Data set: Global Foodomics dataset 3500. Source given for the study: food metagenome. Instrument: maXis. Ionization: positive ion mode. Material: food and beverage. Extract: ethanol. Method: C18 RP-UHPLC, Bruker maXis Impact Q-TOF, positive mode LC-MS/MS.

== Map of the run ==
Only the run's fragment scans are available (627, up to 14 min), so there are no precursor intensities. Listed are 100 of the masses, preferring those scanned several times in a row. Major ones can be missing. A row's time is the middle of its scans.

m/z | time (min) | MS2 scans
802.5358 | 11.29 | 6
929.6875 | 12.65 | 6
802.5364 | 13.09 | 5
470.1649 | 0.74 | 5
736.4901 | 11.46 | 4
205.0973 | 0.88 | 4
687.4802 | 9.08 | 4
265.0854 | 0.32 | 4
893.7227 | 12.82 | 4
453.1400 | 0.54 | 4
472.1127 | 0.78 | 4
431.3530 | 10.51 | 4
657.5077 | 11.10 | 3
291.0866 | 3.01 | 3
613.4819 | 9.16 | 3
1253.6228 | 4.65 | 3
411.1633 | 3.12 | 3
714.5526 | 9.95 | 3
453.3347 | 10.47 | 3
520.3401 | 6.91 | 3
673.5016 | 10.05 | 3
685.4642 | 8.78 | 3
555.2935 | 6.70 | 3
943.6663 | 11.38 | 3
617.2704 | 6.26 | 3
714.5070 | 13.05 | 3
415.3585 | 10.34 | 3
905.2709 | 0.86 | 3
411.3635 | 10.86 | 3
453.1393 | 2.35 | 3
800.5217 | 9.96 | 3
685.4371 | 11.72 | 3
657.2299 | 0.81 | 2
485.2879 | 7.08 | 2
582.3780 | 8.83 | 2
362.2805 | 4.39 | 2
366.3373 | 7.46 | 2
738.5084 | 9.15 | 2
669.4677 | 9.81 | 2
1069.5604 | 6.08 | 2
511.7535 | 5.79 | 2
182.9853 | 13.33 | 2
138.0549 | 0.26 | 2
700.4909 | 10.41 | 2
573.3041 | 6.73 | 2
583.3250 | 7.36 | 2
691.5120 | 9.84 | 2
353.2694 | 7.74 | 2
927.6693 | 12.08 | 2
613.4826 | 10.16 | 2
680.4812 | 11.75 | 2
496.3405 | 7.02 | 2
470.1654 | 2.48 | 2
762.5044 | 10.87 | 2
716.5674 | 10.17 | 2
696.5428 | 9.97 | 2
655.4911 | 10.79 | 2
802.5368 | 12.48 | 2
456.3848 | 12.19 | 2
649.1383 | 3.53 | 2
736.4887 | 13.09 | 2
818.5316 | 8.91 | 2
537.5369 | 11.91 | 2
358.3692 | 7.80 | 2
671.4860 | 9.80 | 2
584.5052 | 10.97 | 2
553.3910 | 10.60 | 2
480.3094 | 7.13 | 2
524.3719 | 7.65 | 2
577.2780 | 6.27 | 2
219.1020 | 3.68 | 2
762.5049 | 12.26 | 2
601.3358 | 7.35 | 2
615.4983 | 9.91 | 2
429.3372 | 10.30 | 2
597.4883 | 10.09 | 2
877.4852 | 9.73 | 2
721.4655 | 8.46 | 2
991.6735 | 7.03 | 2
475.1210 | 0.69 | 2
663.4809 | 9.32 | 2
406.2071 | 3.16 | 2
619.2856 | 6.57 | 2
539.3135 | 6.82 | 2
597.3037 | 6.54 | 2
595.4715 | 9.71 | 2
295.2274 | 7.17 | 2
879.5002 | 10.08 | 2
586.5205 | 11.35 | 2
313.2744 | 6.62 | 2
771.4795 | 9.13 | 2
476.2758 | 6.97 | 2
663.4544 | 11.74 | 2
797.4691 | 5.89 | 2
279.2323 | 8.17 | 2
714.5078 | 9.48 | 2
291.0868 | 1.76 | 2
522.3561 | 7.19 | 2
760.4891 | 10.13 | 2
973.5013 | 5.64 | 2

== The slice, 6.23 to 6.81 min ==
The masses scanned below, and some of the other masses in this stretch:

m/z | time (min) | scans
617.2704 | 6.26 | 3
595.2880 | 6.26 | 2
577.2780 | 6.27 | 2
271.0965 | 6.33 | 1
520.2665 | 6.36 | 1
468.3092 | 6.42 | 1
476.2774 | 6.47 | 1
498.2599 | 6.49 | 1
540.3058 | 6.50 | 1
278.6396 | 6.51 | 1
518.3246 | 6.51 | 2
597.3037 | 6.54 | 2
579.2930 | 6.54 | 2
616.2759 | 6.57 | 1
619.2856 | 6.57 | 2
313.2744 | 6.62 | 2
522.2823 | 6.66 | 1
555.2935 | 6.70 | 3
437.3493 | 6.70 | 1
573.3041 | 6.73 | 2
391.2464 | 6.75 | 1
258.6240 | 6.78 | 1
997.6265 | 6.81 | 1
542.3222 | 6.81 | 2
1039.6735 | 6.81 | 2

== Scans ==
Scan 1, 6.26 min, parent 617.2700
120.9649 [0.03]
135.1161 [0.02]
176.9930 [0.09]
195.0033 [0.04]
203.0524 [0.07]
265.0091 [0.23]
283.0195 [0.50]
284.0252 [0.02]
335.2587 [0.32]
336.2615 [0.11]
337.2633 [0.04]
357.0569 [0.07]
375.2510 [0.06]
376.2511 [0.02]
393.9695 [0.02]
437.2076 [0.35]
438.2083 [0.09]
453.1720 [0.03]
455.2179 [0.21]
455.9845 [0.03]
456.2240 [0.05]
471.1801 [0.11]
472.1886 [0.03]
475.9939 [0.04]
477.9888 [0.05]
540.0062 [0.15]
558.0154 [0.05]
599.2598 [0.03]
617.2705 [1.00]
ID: C27H47NaO12P+; most likely C27H47O12P as [M+Na]+. No structure assigned. Confidence 0.94.
Peak formulas, by exact mass:
  m/z 135.1161 C10H15+
  m/z 176.9930 C3H7NaO5P+
  m/z 195.0033 C3H9NaO6P+
  m/z 203.0524 C6H12NaO6+
  m/z 265.0091 C6H11NaO8P+
  m/z 283.0195 C6H13NaO9P+
  m/z 335.2587 C21H35O3+
  m/z 357.0569 C9H19NaO11P+
  m/z 375.2510 C21H36NaO4+
  m/z 437.2076 C21H35NaO6P+
  m/z 455.2179 C21H37NaO7P+
  m/z 599.2598 C27H45NaO11P+ loss of H2O
  m/z 617.2705 C27H47NaO12P+ (precursor)

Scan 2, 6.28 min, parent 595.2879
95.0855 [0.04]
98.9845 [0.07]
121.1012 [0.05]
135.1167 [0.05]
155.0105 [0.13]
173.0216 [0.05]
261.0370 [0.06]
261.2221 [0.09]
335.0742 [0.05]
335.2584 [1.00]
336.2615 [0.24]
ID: Appears at about the same time as scan 1, and together they fit one molecule, C27H47O12P, as [M+Na]+ there and [M+H]+ here. Probably LPI 18:3, C27H47O12P, as [M+H]+. Confidence 0.78.
Peak formulas, by exact mass:
  m/z 95.0855 C7H11+
  m/z 98.9845 H4O4P+
  m/z 121.1012 C9H13+
  m/z 135.1167 C10H15+
  m/z 155.0105 C3H8O5P+
  m/z 173.0216 C3H10O6P+
  m/z 261.0370 C6H14O9P+
  m/z 261.2221 C18H29O+
  m/z 335.0742 C9H20O11P+
  m/z 335.2584 C21H35O3+

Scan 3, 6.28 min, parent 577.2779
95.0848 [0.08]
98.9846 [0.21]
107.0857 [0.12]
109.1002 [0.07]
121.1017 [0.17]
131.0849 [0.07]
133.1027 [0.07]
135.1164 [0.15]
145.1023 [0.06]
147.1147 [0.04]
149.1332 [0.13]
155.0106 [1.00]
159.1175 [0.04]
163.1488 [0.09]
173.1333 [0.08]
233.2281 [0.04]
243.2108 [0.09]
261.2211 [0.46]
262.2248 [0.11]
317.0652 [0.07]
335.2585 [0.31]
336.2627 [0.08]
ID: Elutes with scan 2, and together they fit one molecule, C27H47O12P, as [M+H]+ there and [M+H-H2O]+ here. That would make the ion C27H46O11P+.
Peak formulas, by exact mass:
  m/z 95.0848 C7H11+
  m/z 98.9846 H4O4P+
  m/z 107.0857 C8H11+
  m/z 121.1017 C9H13+
  m/z 131.0849 C10H11+
  m/z 135.1164 C10H15+
  m/z 149.1332 C11H17+
  m/z 155.0106 C3H8O5P+
  m/z 159.1175 C12H15+
  m/z 163.1488 C12H19+
  m/z 173.1333 C13H17+
  m/z 243.2108 C18H27+
  m/z 261.2211 C18H29O+
  m/z 317.0652 C16H13O7+
  m/z 335.2585 C21H35O3+

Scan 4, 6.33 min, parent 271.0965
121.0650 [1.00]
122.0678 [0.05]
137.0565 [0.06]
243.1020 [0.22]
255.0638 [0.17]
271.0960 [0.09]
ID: Tentatively Imperatorin, CC(C)=CCOc1c2occc2cc2ccc(=O)oc12 (C16H14O4, [M+H]+). A better scan would help confirm this. Confidence 0.52.
Peak formulas, by exact mass:
  m/z 121.0650 C8H9O+
  m/z 243.1020 C15H15O3+ loss of CO
  m/z 271.0960 C16H15O4+ (precursor)
Possible structures for C16H14O4 [M+H]+ (probability):
  0.52 Imperatorin, CC(C)=CCOc1c2occc2cc2ccc(=O)oc12
  0.07 isoimperatorin, CC(C)=CCOc1c2ccoc2cc2oc(=O)ccc12
  0.07 9-(2-methylbut-3-en-2-yloxy)furo[3,2-g]chromen-7-one, C=CC(C)(C)Oc1c2occc2cc2ccc(=O)oc12
  0.34 something else

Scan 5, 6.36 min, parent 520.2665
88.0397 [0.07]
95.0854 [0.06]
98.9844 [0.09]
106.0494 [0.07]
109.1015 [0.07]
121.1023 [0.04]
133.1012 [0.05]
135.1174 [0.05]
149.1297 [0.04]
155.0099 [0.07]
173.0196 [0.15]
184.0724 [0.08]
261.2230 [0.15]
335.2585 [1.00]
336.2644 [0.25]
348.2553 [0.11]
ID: Composition C24H43NO9P+; not identified further. Confidence 0.99.
Peak formulas, by exact mass:
  m/z 88.0397 C3H6NO2+
  m/z 95.0854 C7H11+
  m/z 98.9844 H4O4P+
  m/z 106.0494 C3H8NO3+
  m/z 109.1015 C8H13+
  m/z 133.1012 C10H13+
  m/z 135.1174 C10H15+
  m/z 155.0099 C3H8O5P+
  m/z 335.2585 C21H35O3+

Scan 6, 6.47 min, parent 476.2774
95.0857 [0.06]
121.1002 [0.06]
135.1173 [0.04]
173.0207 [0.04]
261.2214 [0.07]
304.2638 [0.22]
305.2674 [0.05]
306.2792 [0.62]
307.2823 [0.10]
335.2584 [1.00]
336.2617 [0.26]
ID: Level 3: LPE 18:3 | C23H42NO7P | [M+H]+.
Peak formulas, by exact mass:
  m/z 95.0857 C7H11+
  m/z 135.1173 C10H15+
  m/z 173.0207 C3H10O6P+
  m/z 261.2214 C18H29O+
  m/z 304.2638 C20H34NO+
  m/z 306.2792 C20H36NO+
  m/z 335.2584 C21H35O3+

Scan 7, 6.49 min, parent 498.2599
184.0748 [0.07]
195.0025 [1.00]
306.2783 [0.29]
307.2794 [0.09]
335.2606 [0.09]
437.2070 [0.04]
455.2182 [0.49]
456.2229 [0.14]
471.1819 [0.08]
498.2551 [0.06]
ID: Elutes with scan 6, and the two masses fit one molecule, C23H42NO7P, as [M+H]+ there and [M+Na]+ here. A weak lead: LPE 18:3, C23H42NO7P, [M+Na]+. Confidence 0.60.
Peak formulas, by exact mass:
  m/z 195.0025 C3H9NaO6P+
  m/z 306.2783 C20H36NO+
  m/z 437.2070 C21H35NaO6P+ loss of C2H7NO
  m/z 455.2182 C21H37NaO7P+ loss of C2H5N
  m/z 498.2551 C23H42NNaO7P+ (precursor)

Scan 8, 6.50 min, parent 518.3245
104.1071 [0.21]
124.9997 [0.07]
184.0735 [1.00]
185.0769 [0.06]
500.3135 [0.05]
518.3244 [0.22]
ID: Fragments are those of a lysophosphatidylcholine. Mass fits LPC 18:3, C26H48NO7P, as [M+H]+.
Peak formulas, by exact mass:
  m/z 104.1071 C5H14NO+
  m/z 124.9997 C2H6O4P+
  m/z 184.0735 C5H15NO4P+
  m/z 500.3135 C26H47NO6P+ loss of H2O
  m/z 518.3244 C26H49NO7P+ (precursor)

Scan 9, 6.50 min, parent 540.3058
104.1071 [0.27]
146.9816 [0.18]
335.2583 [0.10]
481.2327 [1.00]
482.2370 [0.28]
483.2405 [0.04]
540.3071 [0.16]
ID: Appears at about the same time as scan 8, and together they fit one molecule, C26H48NO7P, as [M+H]+ there and [M+Na]+ here. That would make the ion C26H48NNaO7P+.
Peak formulas, by exact mass:
  m/z 104.1071 C5H14NO+
  m/z 146.9816 C2H5NaO4P+
  m/z 335.2583 C21H35O3+
  m/z 481.2327 C23H39NaO7P+ loss of C3H9N

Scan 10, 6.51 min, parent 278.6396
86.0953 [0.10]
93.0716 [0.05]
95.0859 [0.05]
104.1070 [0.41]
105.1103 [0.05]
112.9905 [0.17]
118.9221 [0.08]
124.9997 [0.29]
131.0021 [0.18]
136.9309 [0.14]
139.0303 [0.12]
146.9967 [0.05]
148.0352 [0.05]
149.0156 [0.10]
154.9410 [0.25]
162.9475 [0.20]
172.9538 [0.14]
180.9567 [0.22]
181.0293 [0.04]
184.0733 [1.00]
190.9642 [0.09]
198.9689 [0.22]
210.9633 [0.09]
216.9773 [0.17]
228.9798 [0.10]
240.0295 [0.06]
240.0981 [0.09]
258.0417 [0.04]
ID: No confident match or formula.

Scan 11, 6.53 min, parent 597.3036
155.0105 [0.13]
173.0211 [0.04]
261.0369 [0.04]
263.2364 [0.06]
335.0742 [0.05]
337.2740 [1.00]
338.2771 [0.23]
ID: A weak lead: LPI 18:2, C27H49O12P, [M+H]+. Confidence 0.67.
Peak formulas, by exact mass:
  m/z 155.0105 C3H8O5P+
  m/z 173.0211 C3H10O6P+
  m/z 261.0369 C6H14O9P+
  m/z 263.2364 C18H31O+
  m/z 335.0742 C9H20O11P+
  m/z 337.2740 C21H37O3+

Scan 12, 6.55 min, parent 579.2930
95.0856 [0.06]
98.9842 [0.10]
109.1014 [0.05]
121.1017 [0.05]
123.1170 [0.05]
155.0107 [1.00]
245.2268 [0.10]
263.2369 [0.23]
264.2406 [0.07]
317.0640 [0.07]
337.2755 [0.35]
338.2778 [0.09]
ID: Appears at about the same time as scan 11, and together they fit one molecule, C27H49O12P, as [M+H]+ there and [M+H-H2O]+ here. The ion is then C27H48O11P+.
Peak formulas, by exact mass:
  m/z 95.0856 C7H11+
  m/z 98.9842 H4O4P+
  m/z 109.1014 C8H13+
  m/z 121.1017 C9H13+
  m/z 123.1170 C9H15+
  m/z 155.0107 C3H8O5P+
  m/z 245.2268 C18H29+
  m/z 263.2369 C18H31O+
  m/z 317.0640 C9H18O10P+

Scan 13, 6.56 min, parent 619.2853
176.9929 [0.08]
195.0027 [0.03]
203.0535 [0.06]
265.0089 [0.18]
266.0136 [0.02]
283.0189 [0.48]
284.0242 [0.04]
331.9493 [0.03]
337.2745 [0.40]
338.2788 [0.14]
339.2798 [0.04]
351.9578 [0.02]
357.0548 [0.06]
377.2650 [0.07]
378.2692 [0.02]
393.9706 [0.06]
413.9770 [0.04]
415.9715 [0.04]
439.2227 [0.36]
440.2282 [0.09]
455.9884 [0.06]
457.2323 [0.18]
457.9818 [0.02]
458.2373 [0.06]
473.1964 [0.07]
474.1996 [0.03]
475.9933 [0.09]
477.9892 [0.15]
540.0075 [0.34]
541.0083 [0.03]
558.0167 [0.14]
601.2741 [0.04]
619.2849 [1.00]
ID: Comes out with scan 11, and the two masses fit one molecule, C27H49O12P, as [M+H]+ there and [M+Na]+ here. Probably LPI 18:2, C27H49O12P, as [M+Na]+. Confidence 0.71.
Peak formulas, by exact mass:
  m/z 176.9929 C3H7NaO5P+
  m/z 195.0027 C3H9NaO6P+
  m/z 203.0535 C6H12NaO6+
  m/z 265.0089 C6H11NaO8P+
  m/z 283.0189 C6H13NaO9P+
  m/z 337.2745 C21H37O3+
  m/z 357.0548 C9H19NaO11P+
  m/z 377.2650 C21H38NaO4+
  m/z 439.2227 C21H37NaO6P+
  m/z 457.2323 C21H39NaO7P+
  m/z 601.2741 C27H47NaO11P+ loss of H2O
  m/z 619.2849 C27H49NaO12P+ (precursor)

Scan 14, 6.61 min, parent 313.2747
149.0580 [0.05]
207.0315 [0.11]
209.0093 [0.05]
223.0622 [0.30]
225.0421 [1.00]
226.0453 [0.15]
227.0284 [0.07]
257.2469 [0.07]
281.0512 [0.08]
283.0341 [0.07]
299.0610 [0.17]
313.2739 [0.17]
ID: Reads as siloxane background ion. Confidence 0.95.

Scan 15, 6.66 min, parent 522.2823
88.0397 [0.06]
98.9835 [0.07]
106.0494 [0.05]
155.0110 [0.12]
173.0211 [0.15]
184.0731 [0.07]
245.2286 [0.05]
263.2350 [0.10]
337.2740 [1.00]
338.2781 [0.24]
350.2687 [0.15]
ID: Probably LPS 18:2, C24H44NO9P, as [M+H]+. Confidence 0.72.
Peak formulas, by exact mass:
  m/z 88.0397 C3H6NO2+
  m/z 98.9835 H4O4P+
  m/z 106.0494 C3H8NO3+
  m/z 155.0110 C3H8O5P+
  m/z 173.0211 C3H10O6P+
  m/z 184.0731 C5H15NO4P+
  m/z 337.2740 C21H37O3+
  m/z 350.2687 C21H36NO3+

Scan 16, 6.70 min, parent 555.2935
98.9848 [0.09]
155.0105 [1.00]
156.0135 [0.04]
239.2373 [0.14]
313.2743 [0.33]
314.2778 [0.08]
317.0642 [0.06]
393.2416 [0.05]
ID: Probably LPI 16:0, C25H49O12P, as [M+H-H2O]+. Confidence 0.81.
Peak formulas, by exact mass:
  m/z 98.9848 H4O4P+
  m/z 155.0105 C3H8O5P+
  m/z 239.2373 C16H31O+
  m/z 313.2743 C19H37O3+
  m/z 317.0642 C9H18O10P+
  m/z 393.2416 C19H38O6P+

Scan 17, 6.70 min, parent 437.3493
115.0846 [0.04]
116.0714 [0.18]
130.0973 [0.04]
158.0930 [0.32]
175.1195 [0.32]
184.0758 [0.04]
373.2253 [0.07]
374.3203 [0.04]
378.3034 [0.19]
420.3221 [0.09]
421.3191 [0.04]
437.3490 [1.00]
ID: C24H45N4O3+; most likely C24H44N4O3 as [M+H]+. No structure assigned. Confidence 0.96. Likely class: Carboxylic acids and derivatives.
Peak formulas, by exact mass:
  m/z 116.0714 C5H10NO2+
  m/z 130.0973 C5H12N3O+
  m/z 158.0930 C6H12N3O2+
  m/z 175.1195 C6H15N4O2+
  m/z 184.0758 C12H10NO+
  m/z 420.3221 C24H42N3O3+ loss of NH3
  m/z 437.3490 C24H45N4O3+ (precursor)

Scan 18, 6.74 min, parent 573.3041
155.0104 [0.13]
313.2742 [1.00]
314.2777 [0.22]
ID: Probably LPI 16:0, C25H49O12P, as [M+H]+. Confidence 0.90.
Peak formulas, by exact mass:
  m/z 155.0104 C3H8O5P+
  m/z 313.2742 C19H37O3+

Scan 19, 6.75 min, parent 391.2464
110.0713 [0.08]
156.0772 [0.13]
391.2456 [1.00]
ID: Ion formula probably C21H36NaO5+. A better scan would help confirm this. Confidence 0.86.

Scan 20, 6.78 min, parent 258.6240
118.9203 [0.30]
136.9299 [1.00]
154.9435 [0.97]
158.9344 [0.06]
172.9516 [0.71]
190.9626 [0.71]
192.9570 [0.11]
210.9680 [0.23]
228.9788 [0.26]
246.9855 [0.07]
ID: Reads as inorganic or metal-containing ion. Confidence 0.80.

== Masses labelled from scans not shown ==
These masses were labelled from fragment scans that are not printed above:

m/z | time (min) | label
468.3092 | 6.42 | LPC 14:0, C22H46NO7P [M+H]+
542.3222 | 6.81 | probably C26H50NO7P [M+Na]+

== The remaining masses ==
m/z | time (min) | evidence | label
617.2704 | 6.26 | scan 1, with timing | probably [M+Na]+ of the molecule that gives 595.2880 (likely LPI 18:3)
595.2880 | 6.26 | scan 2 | likely LPI 18:3, C27H47O12P [M+H]+
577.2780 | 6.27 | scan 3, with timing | probably [M+H-H2O]+ of the molecule that gives 595.2880 (likely LPI 18:3)
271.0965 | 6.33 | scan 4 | tentatively Imperatorin, C16H14O4 [M+H]+
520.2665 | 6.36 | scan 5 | C24H43NO9P+
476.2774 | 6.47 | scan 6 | LPE 18:3, C23H42NO7P [M+H]+
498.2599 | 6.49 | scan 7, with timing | probably [M+Na]+ of the molecule that gives 476.2774 (LPE 18:3)
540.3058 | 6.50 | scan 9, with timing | probably [M+Na]+ of the molecule that gives 518.3246 (LPC 18:3)
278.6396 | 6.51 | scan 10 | not assigned
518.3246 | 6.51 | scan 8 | LPC 18:3, C26H48NO7P [M+H]+
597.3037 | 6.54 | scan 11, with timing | probably [M+H]+ of the molecule that gives 619.2856 (likely LPI 18:2)
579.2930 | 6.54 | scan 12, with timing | probably [M+H-H2O]+ of the molecule that gives 619.2856 (likely LPI 18:2)
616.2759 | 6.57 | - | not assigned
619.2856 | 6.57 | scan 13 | likely LPI 18:2, C27H49O12P [M+Na]+
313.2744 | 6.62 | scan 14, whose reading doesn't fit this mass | not assigned
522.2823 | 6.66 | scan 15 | likely LPS 18:2, C24H44NO9P [M+H]+
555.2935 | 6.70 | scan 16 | likely LPI 16:0, C25H49O12P [M+H-H2O]+
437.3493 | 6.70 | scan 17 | probably C24H44N4O3 [M+H]+
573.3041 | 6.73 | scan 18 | likely LPI 16:0, C25H49O12P [M+H]+
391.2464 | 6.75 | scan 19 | tentatively C21H36NaO5+
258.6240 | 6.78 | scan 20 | probably an inorganic or metal-containing ion
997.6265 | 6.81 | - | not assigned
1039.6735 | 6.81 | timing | probably [2M+H]+ of the molecule that gives 542.3222 (C26H50NO7P)

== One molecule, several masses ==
- At 6.26 min, 3 masses probably come from one molecule, likely LPI 18:3 (C27H47O12P): 595.2880 [M+H]+, 617.2704 [M+Na]+ and 577.2780 [M+H-H2O]+.
- At 6.47 min, 2 masses probably come from one molecule, LPE 18:3 (C23H42NO7P): 476.2774 [M+H]+ and 498.2599 [M+Na]+.
- At 6.51 min, 2 masses probably come from one molecule, LPC 18:3 (C26H48NO7P): 518.3246 [M+H]+ and 540.3058 [M+Na]+.
- At 6.57 min, 3 masses probably come from one molecule, likely LPI 18:2 (C27H49O12P): 619.2856 [M+Na]+, 597.3037 [M+H]+ and 579.2930 [M+H-H2O]+.
- At 6.81 min, 2 masses probably come from one molecule, C26H50NO7P: 542.3222 [M+Na]+ and 1039.6735 [2M+H]+.